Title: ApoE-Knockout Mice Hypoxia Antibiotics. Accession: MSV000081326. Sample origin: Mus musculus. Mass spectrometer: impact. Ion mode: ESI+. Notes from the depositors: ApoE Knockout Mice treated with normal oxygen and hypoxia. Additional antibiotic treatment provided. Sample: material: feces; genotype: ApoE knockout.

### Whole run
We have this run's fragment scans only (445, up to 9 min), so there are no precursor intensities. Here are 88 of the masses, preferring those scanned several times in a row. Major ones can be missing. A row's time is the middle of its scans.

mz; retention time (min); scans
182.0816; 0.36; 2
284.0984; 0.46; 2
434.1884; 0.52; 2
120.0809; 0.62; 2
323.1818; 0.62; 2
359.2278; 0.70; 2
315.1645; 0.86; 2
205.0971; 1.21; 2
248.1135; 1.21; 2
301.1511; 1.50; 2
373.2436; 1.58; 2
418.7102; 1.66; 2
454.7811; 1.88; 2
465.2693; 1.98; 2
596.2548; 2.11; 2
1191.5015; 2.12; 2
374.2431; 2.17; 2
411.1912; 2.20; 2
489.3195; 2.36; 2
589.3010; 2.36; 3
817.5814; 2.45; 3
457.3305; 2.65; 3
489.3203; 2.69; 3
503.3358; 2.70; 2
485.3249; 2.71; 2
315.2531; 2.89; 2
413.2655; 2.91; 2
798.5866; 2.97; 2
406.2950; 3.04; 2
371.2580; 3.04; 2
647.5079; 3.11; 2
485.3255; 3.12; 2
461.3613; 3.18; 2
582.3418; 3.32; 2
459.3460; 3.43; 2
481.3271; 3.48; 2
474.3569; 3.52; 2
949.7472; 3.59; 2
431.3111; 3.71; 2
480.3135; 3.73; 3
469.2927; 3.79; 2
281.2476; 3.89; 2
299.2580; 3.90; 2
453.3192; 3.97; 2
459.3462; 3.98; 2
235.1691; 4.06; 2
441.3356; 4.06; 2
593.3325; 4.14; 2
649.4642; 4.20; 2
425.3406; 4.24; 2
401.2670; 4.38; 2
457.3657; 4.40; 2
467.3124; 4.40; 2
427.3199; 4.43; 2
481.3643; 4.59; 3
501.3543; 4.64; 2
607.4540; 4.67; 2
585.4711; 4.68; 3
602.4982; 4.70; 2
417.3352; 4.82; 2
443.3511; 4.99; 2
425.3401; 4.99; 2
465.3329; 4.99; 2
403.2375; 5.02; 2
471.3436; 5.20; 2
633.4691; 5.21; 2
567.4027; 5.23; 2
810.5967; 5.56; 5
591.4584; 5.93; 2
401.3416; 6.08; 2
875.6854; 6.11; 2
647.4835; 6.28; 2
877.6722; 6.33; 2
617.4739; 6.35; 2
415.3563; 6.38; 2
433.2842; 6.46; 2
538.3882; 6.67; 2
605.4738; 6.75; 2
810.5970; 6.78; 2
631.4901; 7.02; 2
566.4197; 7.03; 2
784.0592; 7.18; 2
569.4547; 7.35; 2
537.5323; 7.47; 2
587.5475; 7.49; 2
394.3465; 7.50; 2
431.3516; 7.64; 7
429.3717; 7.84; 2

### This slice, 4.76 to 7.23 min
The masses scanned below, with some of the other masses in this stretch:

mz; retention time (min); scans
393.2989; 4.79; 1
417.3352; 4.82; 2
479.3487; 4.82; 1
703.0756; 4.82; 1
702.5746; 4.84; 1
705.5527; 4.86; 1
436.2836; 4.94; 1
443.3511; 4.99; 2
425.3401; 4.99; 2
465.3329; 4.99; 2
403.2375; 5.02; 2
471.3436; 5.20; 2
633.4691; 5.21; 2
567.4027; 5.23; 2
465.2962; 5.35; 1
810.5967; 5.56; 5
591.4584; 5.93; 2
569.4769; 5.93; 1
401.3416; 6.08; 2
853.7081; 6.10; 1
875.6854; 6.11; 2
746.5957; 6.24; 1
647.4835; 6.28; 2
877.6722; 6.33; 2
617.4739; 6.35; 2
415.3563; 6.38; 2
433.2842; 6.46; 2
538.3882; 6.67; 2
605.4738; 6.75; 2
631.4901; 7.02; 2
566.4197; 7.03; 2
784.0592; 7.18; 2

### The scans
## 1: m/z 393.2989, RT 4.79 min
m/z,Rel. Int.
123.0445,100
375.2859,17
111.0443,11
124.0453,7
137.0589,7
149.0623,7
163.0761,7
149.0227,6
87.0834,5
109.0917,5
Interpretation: Ion C24H41O4+, likely [M+H]+ of C24H40O4; structure open. Confidence 0.80.
Peaks: 111.0443 C6H7O2+; 123.0445 C7H7O2+; 137.0589 C8H9O2+; 149.0227 C8H5O3+; 163.0761 C10H11O2+

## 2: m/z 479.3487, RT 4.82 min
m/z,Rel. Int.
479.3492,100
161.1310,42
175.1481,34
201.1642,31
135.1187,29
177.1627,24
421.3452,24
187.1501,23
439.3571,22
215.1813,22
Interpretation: Unassigned.

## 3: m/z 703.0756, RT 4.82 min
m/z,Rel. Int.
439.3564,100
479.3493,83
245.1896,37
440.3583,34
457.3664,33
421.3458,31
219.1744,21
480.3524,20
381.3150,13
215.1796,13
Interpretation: Not annotated.

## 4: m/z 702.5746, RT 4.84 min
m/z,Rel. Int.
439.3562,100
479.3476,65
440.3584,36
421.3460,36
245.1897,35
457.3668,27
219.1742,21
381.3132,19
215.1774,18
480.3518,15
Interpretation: No confident match or formula.

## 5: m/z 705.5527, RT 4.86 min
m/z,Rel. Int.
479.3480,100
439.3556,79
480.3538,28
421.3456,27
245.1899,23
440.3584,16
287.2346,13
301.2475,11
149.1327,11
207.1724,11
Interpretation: By mass alone: 149.1327 C11H17+.

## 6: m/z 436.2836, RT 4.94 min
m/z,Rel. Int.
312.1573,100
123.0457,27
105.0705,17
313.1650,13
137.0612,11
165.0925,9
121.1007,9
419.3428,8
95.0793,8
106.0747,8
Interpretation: Ion formula probably C28H38NO3+. Confidence 0.55.
Peaks: 105.0705 C8H9+; 121.1007 C9H13+; 312.1573 C19H22NO3+; 313.1650 C19H23NO3+•

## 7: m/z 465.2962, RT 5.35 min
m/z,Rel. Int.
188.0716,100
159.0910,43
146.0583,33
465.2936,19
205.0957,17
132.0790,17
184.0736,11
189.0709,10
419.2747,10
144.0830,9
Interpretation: Ion formula probably C28H42NaO4+. Another ion of the same compound would help confirm this. Some main peaks are unassigned, so the spectrum may be mixed.

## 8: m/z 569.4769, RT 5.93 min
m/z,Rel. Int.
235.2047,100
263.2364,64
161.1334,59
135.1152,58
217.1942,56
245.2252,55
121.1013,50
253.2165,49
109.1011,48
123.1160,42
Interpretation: By mass alone: 123.1160 C9H15+, 121.1013 C9H13+, 109.1011 C8H13+.

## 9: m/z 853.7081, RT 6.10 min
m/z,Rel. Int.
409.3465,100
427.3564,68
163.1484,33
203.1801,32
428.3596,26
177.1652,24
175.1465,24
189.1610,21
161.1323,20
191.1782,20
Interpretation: Ion formula probably C58H93O4+. Confidence 0.90.
Peaks: 161.1323 C12H17+; 163.1484 C12H19+; 191.1782 C14H23+; 203.1801 C15H23+; 409.3465 C29H45O+; 427.3564 C29H47O2+

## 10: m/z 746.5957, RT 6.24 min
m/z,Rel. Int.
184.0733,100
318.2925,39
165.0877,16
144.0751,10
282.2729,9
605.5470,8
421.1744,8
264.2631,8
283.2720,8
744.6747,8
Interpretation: Not annotated.

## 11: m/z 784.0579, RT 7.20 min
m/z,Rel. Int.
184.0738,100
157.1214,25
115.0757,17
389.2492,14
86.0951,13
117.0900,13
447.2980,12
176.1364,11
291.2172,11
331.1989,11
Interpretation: By mass alone: 115.0757 C6H11O2+.

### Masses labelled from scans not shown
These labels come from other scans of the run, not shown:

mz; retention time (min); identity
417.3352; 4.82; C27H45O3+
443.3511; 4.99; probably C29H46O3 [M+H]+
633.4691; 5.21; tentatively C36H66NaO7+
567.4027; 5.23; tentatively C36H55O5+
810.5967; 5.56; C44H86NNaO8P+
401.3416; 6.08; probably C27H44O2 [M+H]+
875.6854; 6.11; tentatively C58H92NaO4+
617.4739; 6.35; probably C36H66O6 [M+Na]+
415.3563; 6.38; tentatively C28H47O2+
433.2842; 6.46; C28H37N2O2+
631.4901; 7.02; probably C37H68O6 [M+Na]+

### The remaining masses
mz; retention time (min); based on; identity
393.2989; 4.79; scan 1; probably C24H40O4 [M+H]+
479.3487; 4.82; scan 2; unassigned
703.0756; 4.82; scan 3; unassigned
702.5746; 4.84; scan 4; unassigned
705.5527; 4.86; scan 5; unassigned
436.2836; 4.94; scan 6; tentatively C28H38NO3+
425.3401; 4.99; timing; probably [M+H-H2O]+ of the molecule that gives 443.3511 (C29H46O3)
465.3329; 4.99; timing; probably [M+Na]+ of the molecule that gives 443.3511 (C29H46O3)
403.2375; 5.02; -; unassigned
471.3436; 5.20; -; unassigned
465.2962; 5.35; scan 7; tentatively C28H42NaO4+ (the spectrum may be mixed)
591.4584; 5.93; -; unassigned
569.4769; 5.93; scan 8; unassigned
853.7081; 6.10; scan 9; tentatively C58H93O4+
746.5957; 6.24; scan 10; unassigned
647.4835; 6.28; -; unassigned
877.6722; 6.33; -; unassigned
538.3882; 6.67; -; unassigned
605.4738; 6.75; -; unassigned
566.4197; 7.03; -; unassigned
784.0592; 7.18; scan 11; unassigned

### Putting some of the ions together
- At 4.99 min, 3 masses probably come from one molecule, C29H46O3: 443.3511 [M+H]+, 465.3329 [M+Na]+ and 425.3401 [M+H-H2O]+.